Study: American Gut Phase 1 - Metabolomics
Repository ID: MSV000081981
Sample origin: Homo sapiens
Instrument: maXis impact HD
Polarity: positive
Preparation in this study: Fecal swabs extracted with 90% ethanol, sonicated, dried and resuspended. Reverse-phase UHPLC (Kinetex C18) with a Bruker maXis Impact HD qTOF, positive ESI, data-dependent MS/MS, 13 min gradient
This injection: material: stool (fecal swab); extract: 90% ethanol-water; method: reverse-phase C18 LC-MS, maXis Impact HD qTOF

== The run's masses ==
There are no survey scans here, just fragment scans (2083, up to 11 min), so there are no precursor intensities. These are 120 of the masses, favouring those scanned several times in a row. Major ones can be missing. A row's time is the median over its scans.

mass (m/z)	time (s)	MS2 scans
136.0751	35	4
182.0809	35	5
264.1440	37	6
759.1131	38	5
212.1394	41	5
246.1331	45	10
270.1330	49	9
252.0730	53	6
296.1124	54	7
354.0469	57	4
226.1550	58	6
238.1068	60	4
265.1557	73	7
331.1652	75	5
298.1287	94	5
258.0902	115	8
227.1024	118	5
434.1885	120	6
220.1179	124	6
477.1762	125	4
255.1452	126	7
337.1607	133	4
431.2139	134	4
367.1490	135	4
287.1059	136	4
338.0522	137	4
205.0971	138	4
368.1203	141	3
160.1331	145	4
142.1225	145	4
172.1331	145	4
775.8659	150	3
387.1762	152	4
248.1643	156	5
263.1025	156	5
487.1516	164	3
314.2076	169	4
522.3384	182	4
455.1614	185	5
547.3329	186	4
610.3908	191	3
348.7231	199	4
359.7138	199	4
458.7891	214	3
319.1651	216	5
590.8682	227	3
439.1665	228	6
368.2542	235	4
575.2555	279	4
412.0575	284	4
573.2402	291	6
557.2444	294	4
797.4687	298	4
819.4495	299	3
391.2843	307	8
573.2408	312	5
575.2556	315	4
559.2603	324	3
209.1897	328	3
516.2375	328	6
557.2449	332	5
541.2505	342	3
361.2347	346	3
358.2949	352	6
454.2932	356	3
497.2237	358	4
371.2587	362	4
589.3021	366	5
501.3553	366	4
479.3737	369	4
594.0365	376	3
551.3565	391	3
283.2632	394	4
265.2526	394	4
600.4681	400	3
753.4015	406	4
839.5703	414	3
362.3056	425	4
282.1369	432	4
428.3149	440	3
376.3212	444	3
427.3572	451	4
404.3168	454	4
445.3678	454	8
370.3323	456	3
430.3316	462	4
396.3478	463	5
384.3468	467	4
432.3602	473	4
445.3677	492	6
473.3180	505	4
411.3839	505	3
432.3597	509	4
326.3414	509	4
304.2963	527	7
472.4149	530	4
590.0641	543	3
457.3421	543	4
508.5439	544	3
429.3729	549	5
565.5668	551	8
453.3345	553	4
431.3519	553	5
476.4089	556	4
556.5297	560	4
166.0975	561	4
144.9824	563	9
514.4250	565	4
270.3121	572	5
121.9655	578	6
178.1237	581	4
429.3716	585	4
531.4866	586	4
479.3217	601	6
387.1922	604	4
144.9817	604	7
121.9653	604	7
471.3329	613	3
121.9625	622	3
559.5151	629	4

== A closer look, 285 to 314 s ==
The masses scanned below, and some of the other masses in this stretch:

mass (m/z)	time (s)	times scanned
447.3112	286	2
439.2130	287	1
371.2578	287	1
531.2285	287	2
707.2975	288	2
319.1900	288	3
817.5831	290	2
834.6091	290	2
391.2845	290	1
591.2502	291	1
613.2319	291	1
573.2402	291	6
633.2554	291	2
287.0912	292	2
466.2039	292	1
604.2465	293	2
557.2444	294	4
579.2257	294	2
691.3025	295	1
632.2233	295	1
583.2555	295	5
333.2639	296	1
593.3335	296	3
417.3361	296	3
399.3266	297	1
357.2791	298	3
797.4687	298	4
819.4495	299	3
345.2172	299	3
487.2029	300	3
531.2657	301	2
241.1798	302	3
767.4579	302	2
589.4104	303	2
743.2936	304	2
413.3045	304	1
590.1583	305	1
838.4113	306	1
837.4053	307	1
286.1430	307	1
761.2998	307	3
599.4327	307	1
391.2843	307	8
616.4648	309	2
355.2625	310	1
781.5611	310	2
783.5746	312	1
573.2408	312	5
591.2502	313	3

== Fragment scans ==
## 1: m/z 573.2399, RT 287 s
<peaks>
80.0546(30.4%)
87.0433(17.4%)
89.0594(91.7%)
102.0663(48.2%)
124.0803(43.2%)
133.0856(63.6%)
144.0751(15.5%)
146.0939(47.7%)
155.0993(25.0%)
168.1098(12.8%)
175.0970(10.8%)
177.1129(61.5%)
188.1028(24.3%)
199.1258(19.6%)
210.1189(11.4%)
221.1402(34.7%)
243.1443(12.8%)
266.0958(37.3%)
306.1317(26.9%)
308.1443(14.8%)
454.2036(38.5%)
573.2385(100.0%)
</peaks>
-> Ion C33H34FN2O6+, likely [M+H]+ of C33H33FN2O6; structure open. This scan alone may not settle the call.
Fragment ions: 573.2385 precursor | 308.1443 C20H19FNO+ | 306.1317 C16H20NO5+ | 175.0970 C8H15O4+ | 87.0433 C4H7O2+

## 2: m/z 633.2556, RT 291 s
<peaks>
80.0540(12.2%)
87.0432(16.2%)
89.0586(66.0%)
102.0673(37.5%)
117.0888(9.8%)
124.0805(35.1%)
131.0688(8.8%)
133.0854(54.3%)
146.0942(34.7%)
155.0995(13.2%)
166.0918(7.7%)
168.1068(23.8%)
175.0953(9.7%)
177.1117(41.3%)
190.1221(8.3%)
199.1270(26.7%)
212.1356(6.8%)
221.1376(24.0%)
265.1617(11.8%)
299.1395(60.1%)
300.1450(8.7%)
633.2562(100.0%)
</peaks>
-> By mass alone: 87.0432 C4H7O2+.

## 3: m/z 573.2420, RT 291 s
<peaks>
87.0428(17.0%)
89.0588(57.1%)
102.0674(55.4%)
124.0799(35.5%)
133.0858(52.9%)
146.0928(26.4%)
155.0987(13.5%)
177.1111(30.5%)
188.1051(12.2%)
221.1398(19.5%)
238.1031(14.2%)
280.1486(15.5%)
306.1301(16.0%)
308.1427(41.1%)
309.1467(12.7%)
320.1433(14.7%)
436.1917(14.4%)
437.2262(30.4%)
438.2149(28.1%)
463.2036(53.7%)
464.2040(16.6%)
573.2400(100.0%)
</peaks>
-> Best ion formula, uncertain: C33H34FN2O6+. This scan alone may not settle the call.
Fragment ions: 573.2400 precursor | 463.2036 C27H28FN2O4+ | 437.2262 C31H30FO+ | 436.1917 C26H27FNO4+ | 280.1486 C19H19FN+ | 238.1031 C16H13FN+

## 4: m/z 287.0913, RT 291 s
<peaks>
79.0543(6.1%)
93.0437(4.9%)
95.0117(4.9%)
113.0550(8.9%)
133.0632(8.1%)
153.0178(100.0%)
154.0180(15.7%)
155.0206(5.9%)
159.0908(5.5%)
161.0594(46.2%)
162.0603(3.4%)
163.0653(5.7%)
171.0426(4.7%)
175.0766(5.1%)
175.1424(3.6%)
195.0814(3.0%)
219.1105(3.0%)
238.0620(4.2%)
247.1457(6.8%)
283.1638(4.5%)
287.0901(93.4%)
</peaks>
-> Tentatively isosakuranetin, COc1ccc(C2CC(=O)c3c(O)cc(O)cc3O2)cc1 or a related isomer (C16H14O5, [M+H]+). This scan alone may not settle the call.
Fragment ions: 287.0901 precursor | 161.0594 C10H9O2+ | 153.0178 C7H5O4+ | 95.0117 C5H3O2+ | 79.0543 C6H7+
Chance of each structure for C16H14O5 [M+H]+: isosakuranetin, COc1ccc(C2CC(=O)c3c(O)cc(O)cc3O2)cc1: 0.29 | something else: 0.71

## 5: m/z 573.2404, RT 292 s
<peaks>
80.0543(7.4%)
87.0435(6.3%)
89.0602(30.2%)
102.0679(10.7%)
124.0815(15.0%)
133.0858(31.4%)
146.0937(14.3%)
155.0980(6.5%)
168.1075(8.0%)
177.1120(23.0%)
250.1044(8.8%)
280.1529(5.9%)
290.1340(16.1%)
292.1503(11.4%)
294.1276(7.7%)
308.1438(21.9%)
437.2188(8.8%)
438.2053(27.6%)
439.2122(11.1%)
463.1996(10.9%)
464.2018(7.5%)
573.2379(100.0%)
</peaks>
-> Best ion formula, uncertain: C33H34FN2O6+. This scan alone may not settle the call.
Fragment ions: 573.2379 precursor | 464.2018 C31H27FNO2+ | 463.1996 C30H27N2O3+ | 439.2122 C26H31O6+ | 290.1340 C20H17FN+ | 280.1529 C15H22NO4+ | 155.0980 C8H12FN2+ | 87.0435 C4H7O2+

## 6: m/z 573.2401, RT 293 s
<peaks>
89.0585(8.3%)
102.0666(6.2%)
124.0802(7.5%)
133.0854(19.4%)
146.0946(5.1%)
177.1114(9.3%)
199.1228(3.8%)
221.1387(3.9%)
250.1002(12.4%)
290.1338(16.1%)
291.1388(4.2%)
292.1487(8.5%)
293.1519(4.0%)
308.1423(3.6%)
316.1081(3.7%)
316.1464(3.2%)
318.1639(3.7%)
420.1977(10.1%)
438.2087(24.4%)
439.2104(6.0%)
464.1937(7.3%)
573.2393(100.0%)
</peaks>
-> Best ion formula, uncertain: C33H34FN2O6+.
Fragment ions: 573.2393 precursor | 464.1937 C26H28N2O6+• | 420.1977 C26H27FNO3+ | 318.1639 C22H21FN+ | 316.1081 C21H16O3+• | 308.1423 C23H18N+ | 292.1487 C20H19FN+ | 290.1338 C20H17FN+ | 250.1002 C14H15FO3+•

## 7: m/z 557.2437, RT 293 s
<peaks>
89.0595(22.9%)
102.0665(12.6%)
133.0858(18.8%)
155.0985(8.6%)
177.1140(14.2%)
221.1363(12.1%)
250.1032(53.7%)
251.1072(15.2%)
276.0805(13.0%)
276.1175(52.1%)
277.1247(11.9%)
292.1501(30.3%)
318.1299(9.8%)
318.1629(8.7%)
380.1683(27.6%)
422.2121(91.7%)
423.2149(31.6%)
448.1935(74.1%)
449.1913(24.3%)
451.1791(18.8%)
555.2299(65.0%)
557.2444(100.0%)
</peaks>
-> Ion C33H34FN2O5+, likely [M+H]+ of C33H33FN2O5; structure open. Class: Pyrroles.
Fragment ions: 557.2444 precursor | 449.1913 C31H26FO2+ | 448.1935 C30H25FN2O+• | 380.1683 C26H21FN2+• | 292.1501 C20H19FN+ | 277.1247 C19H16FN+• | 276.1175 C19H15FN+ | 155.0985 C8H12FN2+
Chance of each structure for C33H33FN2O5 [M+H]+: O-Hydroxyatorvastatin lactone, CC(C)c1c(C(=O)Nc2ccccc2O)c(-c2ccccc2)c(-c2ccc(F)cc2)n1CCC1CC(O)CC(=O)O1: 0.17 | P-Hydroxyatorvastatin lactone, CC(C)c1c(C(=O)Nc2ccc(O)cc2)c(-c2ccccc2)c(-c2ccc(F)cc2)n1CCC1CC(O)CC(=O)O1: 0.09 | something else: 0.74

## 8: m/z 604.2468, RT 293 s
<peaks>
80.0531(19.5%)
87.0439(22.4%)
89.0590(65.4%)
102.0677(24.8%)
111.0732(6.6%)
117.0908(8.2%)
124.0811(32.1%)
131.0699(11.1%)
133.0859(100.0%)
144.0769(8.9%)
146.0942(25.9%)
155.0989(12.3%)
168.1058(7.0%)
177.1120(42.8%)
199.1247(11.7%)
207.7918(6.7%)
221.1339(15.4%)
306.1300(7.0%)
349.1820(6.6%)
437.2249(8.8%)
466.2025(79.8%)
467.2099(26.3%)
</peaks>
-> By mass alone: 131.0699 C6H11O3+, 117.0908 C6H13O2+, 89.0590 C4H9O2+, 87.0439 C4H7O2+.

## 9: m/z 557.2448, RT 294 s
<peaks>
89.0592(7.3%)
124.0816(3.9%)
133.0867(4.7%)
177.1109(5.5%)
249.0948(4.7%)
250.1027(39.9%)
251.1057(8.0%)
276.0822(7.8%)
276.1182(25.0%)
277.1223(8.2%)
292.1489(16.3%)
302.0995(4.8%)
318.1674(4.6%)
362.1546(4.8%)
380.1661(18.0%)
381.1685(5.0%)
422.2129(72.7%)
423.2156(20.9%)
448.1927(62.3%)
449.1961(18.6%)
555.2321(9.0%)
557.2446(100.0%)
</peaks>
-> Tentatively O-Hydroxyatorvastatin lactone, CC(C)c1c(C(=O)Nc2ccccc2O)c(-c2ccccc2)c(-c2ccc(F)cc2)n1CCC1CC(O)CC(=O)O1 or a related isomer (C33H33FN2O5, [M+H]+).
Fragment ions: 557.2446 precursor | 422.2129 C26H29FNO3+ | 380.1661 C23H23FNO3+ | 292.1489 C20H19FN+ | 276.1182 C19H15FN+ | 276.0822 C18H11FNO+ | 250.1027 C17H13FN+
Chance of each structure for C33H33FN2O5 [M+H]+: O-Hydroxyatorvastatin lactone, CC(C)c1c(C(=O)Nc2ccccc2O)c(-c2ccccc2)c(-c2ccc(F)cc2)n1CCC1CC(O)CC(=O)O1: 0.18 | P-Hydroxyatorvastatin lactone, CC(C)c1c(C(=O)Nc2ccc(O)cc2)c(-c2ccccc2)c(-c2ccc(F)cc2)n1CCC1CC(O)CC(=O)O1: 0.09 | something else: 0.73

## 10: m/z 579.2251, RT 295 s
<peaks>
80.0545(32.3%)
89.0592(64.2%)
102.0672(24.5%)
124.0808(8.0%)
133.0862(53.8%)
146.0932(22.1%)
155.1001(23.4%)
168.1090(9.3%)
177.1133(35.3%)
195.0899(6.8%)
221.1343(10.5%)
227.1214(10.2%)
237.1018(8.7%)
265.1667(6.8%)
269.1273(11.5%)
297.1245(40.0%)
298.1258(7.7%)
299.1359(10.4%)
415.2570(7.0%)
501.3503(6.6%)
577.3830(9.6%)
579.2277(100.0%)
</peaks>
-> Elutes with scan 9, and together they fit one molecule, C33H33FN2O5, as [M+H]+ there and [M+Na]+ here. The ion is then C33H33FN2NaO5+.
Fragment ions: 579.2277 precursor | 265.1667 C16H22N2Na+ | 237.1018 C15H13N2O+ | 195.0899 C8H13FN2NaO+ | 146.0932 C8H13NNa+

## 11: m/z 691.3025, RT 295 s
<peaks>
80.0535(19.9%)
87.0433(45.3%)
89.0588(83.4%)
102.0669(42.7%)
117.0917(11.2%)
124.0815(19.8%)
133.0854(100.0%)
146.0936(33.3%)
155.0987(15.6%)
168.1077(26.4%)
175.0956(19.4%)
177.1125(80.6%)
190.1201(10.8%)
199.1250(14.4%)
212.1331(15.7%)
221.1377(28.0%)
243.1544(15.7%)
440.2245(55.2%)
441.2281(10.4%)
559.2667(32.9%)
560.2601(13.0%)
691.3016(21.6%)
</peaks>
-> By mass alone: 89.0588 C4H9O2+, 87.0433 C4H7O2+.

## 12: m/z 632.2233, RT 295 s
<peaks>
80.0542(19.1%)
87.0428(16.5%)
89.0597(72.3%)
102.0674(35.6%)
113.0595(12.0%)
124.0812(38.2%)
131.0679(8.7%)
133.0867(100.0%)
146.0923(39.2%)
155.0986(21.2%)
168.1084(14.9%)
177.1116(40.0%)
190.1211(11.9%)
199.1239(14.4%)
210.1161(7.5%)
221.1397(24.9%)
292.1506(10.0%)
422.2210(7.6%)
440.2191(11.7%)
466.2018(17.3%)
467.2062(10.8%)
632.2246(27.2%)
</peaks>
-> By mass alone: 146.0923 C5H12N3O2+, 113.0595 C6H9O2+, 89.0597 C4H9O2+.

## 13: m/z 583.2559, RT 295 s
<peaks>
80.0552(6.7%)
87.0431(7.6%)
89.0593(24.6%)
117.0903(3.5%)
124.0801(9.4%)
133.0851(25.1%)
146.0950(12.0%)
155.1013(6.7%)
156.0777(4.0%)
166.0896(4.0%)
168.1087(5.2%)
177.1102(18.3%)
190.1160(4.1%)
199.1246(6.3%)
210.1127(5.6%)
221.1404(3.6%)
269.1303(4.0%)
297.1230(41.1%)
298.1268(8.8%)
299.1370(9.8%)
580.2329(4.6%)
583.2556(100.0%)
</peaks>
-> Best ion formula, uncertain: C33H35N4O6+.
Fragment ions: 299.1370 C17H19N2O3+ | 297.1230 C17H17N2O3+ | 210.1127 C11H16NO3+ | 117.0903 C6H13O2+ | 87.0431 C4H7O2+

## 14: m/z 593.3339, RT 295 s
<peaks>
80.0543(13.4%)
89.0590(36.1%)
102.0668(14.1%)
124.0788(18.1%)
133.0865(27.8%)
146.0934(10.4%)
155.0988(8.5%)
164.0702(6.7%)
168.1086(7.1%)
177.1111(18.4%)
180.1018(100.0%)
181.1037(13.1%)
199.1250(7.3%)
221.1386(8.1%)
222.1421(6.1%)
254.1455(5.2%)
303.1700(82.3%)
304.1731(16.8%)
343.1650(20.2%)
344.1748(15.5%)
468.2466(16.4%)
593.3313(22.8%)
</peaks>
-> [M+H]+ of C33H44N4O6; best candidate, uncertain: Urobilinogen, CCC1=C(C)C(Cc2[nH]c(Cc3[nH]c(CC4NC(=O)C(C)=C4CC)c(C)c3CCC(=O)O)c(CCC(=O)O)c2C)NC1=O.
Fragment ions: 593.3313 precursor | 468.2466 C26H34N3O5+ | 344.1748 C22H22N3O+ | 343.1650 C19H23N2O4+ | 303.1700 C17H23N2O3+ | 180.1018 C10H14NO2+ | 164.0702 C9H10NO2+ | 102.0668 C3H8N3O+
Chance of each structure for C33H44N4O6 [M+H]+: Urobilinogen, CCC1=C(C)C(Cc2[nH]c(Cc3[nH]c(CC4NC(=O)C(C)=C4CC)c(C)c3CCC(=O)O)c(CCC(=O)O)c2C)NC1=O: 0.57 | CCC1=C(C)C(Cc2[nH]c(Cc3[nH]c(CC4NC(=O)C(CC)=C4C)c(C)c3CCC(=O)O)c(CCC(=O)O)c2C)NC1=O: 0.08 | something else: 0.35

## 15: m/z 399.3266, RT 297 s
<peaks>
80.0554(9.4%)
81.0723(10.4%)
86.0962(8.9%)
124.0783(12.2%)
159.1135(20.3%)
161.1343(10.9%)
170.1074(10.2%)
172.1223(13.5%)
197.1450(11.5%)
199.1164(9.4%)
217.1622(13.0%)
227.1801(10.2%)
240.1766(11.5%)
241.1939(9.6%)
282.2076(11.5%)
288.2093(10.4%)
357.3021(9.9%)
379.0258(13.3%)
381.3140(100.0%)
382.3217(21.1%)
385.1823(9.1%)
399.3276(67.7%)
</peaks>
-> Candidate ion formulas, none certain: C27H43O2+ 0.37. By mass alone: 86.0962 C5H12N+.

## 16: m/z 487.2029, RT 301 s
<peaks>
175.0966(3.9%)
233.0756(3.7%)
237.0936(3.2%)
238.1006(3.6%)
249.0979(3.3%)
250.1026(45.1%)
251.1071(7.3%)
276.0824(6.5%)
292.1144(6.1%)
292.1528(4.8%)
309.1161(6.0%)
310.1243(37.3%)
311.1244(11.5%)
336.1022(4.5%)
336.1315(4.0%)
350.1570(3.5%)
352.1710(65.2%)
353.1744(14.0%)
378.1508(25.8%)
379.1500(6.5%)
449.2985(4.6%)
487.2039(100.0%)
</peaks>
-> Ion C29H28FN2O4+, likely [M+H]+ of C29H27FN2O4; structure open.
Fragment ions: 487.2039 precursor | 379.1500 C27H20FO+ | 378.1508 C26H19FN2+• | 352.1710 C22H23FNO2+ | 310.1243 C19H17FNO2+ | 292.1528 C16H22NO4+ | 276.0824 C18H11FNO+ | 250.1026 C17H13FN+ | 233.0756 C17H10F+ | 175.0966 C8H15O4+
Chance of each structure for C29H27FN2O4 [M+H]+: CC(C)c1c(C(=O)Nc2ccc(O)cc2)c(-c2ccccc2)c(-c2ccc(F)cc2)n1CCC(=O)O (in silico): 0.22 | something else: 0.78

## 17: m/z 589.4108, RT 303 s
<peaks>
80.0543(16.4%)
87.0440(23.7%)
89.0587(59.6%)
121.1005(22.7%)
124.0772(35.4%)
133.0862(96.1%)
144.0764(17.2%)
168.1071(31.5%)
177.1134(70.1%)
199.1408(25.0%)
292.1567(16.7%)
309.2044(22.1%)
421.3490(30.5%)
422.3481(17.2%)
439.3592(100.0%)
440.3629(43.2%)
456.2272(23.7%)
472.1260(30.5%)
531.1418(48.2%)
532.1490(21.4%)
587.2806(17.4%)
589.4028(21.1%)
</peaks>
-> Ion formula C35H57O7+; adduct and structure open. This scan alone may not settle the call.

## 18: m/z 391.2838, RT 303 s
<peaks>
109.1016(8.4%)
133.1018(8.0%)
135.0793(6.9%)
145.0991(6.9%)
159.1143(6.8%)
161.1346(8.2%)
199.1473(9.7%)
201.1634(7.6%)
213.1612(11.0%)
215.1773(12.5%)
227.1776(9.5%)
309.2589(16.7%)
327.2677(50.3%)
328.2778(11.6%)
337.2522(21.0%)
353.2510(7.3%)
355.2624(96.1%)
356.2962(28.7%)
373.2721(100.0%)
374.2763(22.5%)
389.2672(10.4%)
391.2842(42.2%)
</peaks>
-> Likely 12-Ketolithocholic acid, CC(CCC(=O)O)C1CCC2C3CCC4CC(O)CCC4(C)C3CC(=O)C12C or a close isomer (C24H38O4, [M+H]+).
Fragment ions: 391.2842 precursor | 373.2721 C24H37O3+ (H2O lost) | 355.2624 C24H35O2+ (2 H2O lost) | 337.2522 C24H33O+ (3 H2O lost) | 327.2677 C23H35O+ (CH2O2 + H2O lost) | 201.1634 C15H21+ | 199.1473 C15H19+ | 135.0793 C9H11O+ | 109.1016 C8H13+
Chance of each structure for C24H38O4 [M+H]+: 12-Ketolithocholic acid, CC(CCC(=O)O)C1CCC2C3CCC4CC(O)CCC4(C)C3CC(=O)C12C: 0.23 | 3beta-Hydroxy-11-oxo-5beta-cholan-24-oic Acid, CC(CCC(=O)O)C1CCC2C3CCC4CC(O)CCC4(C)C3C(=O)CC12C: 0.08 | CC(CCC(=O)O)C1CCC2C3CCC4CCCCC4(C)C3C(=O)C(O)C12C: 0.07 | 7beta-Hydroxy-12-oxo-5beta-cholan-24-oic Acid, CC(CCC(=O)O)C1CCC2C3C(O)CC4CCCCC4(C)C3CC(=O)C12C: 0.05 | something else: 0.57

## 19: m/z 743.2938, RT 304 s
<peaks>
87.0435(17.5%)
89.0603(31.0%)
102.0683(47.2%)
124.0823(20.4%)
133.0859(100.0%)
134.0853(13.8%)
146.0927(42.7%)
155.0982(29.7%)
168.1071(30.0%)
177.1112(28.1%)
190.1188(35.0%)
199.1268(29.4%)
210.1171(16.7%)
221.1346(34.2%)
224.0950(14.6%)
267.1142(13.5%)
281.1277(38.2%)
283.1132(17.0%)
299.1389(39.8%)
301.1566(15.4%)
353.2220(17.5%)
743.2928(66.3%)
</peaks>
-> Best ion formula, uncertain: C39H43N4O11+. This scan alone may not settle the call.
Fragment ions: 743.2928 precursor | 353.2220 C22H29N2O2+ | 301.1566 C20H19N3+• | 299.1389 C17H19N2O3+ | 283.1132 C9H19N2O8+ | 281.1277 C17H17N2O2+ | 190.1188 C7H16N3O3+ | 146.0927 C5H12N3O2+ | 87.0435 C4H7O2+

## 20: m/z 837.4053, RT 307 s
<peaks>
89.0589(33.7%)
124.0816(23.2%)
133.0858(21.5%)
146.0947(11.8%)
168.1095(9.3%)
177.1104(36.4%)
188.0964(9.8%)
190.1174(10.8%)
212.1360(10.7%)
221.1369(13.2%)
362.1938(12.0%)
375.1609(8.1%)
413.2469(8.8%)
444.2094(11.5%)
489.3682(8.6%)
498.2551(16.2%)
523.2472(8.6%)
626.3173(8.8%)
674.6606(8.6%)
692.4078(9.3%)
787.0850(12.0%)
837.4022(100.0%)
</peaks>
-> By mass alone: 89.0589 C4H9O2+.

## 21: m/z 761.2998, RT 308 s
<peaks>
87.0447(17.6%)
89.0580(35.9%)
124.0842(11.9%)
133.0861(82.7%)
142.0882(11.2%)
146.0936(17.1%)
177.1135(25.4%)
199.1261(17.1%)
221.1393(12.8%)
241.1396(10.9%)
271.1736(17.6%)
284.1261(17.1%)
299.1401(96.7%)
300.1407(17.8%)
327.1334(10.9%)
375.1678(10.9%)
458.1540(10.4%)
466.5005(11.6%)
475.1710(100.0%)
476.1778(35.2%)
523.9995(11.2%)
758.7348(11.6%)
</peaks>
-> Best ion formula, uncertain: C39H45N4O12+. This scan alone may not settle the call.
Fragment ions: 476.1778 C23H28N2O9+• | 475.1710 C23H27N2O9+ | 458.1540 C22H24N3O8+ | 375.1678 C23H23N2O3+ | 327.1334 C18H19N2O4+ | 299.1401 C20H17N3+• | 284.1261 C15H16N4O2+• | 241.1396 C8H21N2O6+ | 221.1393 C11H17N4O+ | 87.0447 C4H7O2+
Chance of each structure for C39H44N4O12 [M+H]+: Bilirubin glucuronide, C=CC1=C(C)C(=Cc2[nH]c(Cc3[nH]c(C=C4NC(=O)C(C)=C4C=C)c(C)c3CCC(=O)O)c(CCC(=O)OC3OC(C(=O)O)C(O)C(O)C3O)c2C)NC1=O: 0.09 | mono(glucosyluronic acid)bilirubin, C=CC1=C(C)C(=Cc2[nH]c(Cc3[nH]c(C=C4NC(=O)C(C)=C4C=C)c(C)c3CCC(=O)OC3OC(C(=O)O)C(O)C(O)C3O)c(CCC(=O)O)c2C)NC1=O: 0.07 | something else: 0.84

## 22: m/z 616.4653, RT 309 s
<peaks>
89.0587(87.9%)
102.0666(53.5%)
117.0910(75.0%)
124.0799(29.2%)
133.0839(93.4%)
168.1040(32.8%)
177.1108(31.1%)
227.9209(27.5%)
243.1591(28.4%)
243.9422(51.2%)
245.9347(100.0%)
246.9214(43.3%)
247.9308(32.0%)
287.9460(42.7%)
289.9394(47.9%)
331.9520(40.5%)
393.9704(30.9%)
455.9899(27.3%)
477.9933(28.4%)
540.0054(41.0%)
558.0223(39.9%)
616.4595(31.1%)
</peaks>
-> Best ion formula, uncertain: C30H66NO11+. This scan alone may not settle the call. Much of the strong signal is not assigned to this ion.

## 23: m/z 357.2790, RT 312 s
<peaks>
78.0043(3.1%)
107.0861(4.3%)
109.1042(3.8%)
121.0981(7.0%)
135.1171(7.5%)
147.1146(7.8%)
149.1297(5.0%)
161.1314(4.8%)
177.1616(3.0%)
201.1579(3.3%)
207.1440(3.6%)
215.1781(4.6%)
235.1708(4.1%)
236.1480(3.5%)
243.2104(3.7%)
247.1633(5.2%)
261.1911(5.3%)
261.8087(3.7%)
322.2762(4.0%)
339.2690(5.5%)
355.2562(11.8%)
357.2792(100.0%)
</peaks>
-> Mass differences fit H2O to 339.2690. By mass alone: 161.1314 C12H17+, 135.1171 C10H15+.

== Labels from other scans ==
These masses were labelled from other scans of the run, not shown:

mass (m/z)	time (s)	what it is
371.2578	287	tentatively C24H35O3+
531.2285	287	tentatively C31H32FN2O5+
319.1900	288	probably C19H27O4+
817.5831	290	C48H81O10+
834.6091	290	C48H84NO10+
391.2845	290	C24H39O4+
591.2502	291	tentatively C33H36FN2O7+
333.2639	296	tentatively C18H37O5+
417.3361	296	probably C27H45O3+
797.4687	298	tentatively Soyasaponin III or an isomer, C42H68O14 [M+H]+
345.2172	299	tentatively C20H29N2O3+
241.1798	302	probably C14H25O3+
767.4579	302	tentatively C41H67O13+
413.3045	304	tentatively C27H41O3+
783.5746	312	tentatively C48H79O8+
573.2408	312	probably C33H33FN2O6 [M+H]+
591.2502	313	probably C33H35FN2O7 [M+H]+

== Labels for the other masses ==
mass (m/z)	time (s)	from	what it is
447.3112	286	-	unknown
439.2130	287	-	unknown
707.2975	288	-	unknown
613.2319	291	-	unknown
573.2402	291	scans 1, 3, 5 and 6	probably C33H33FN2O6 [M+H]+
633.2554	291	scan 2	unknown
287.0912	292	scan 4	tentatively isosakuranetin or an isomer, C16H14O5 [M+H]+
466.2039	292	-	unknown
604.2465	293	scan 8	unknown
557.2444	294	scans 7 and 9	tentatively O-Hydroxyatorvastatin lactone or an isomer, C33H33FN2O5 [M+H]+
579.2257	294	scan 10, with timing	probably [M+Na]+ of the molecule that gives 557.2444 (tentatively O-Hydroxyatorvastatin lactone or an isomer)
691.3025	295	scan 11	unknown
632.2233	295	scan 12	unknown
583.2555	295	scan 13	tentatively C33H35N4O6+
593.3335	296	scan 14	tentatively Urobilinogen, C33H44N4O6 [M+H]+
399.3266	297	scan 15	unknown
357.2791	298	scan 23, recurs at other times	unknown (perhaps background, or a peak's tail)
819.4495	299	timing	probably [M+Na]+ of the molecule that gives 797.4687 (tentatively Soyasaponin III or an isomer)
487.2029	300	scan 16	probably C29H27FN2O4 [M+H]+
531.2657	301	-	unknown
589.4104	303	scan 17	probably C35H57O7+
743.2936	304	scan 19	tentatively C39H43N4O11+
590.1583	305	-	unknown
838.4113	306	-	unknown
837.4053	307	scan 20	unknown
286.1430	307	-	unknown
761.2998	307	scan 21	tentatively C39H45N4O12+
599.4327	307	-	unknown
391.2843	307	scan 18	likely 12-Ketolithocholic acid or an isomer, C24H38O4 [M+H]+
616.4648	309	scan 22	tentatively C30H66NO11+ (the spectrum may be mixed)
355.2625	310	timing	probably [M+H-2H2O]+ of the molecule that gives 391.2843 (likely 12-Ketolithocholic acid or an isomer)
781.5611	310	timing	probably [2M+H]+ of the molecule that gives 391.2843 (likely 12-Ketolithocholic acid or an isomer)

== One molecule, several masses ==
- At 294 s, 2 masses probably come from one molecule, tentatively O-Hydroxyatorvastatin lactone or an isomer (C33H33FN2O5): 557.2444 [M+H]+ and 579.2257 [M+Na]+.
- At 298 s, 2 masses probably come from one molecule, tentatively Soyasaponin III or an isomer (C42H68O14): 797.4687 [M+H]+ and 819.4495 [M+Na]+.
- At 307 s, 3 masses probably come from one molecule, likely 12-Ketolithocholic acid or an isomer (C24H38O4): 391.2843 [M+H]+, 355.2625 [M+H-2H2O]+ and 781.5611 [2M+H]+.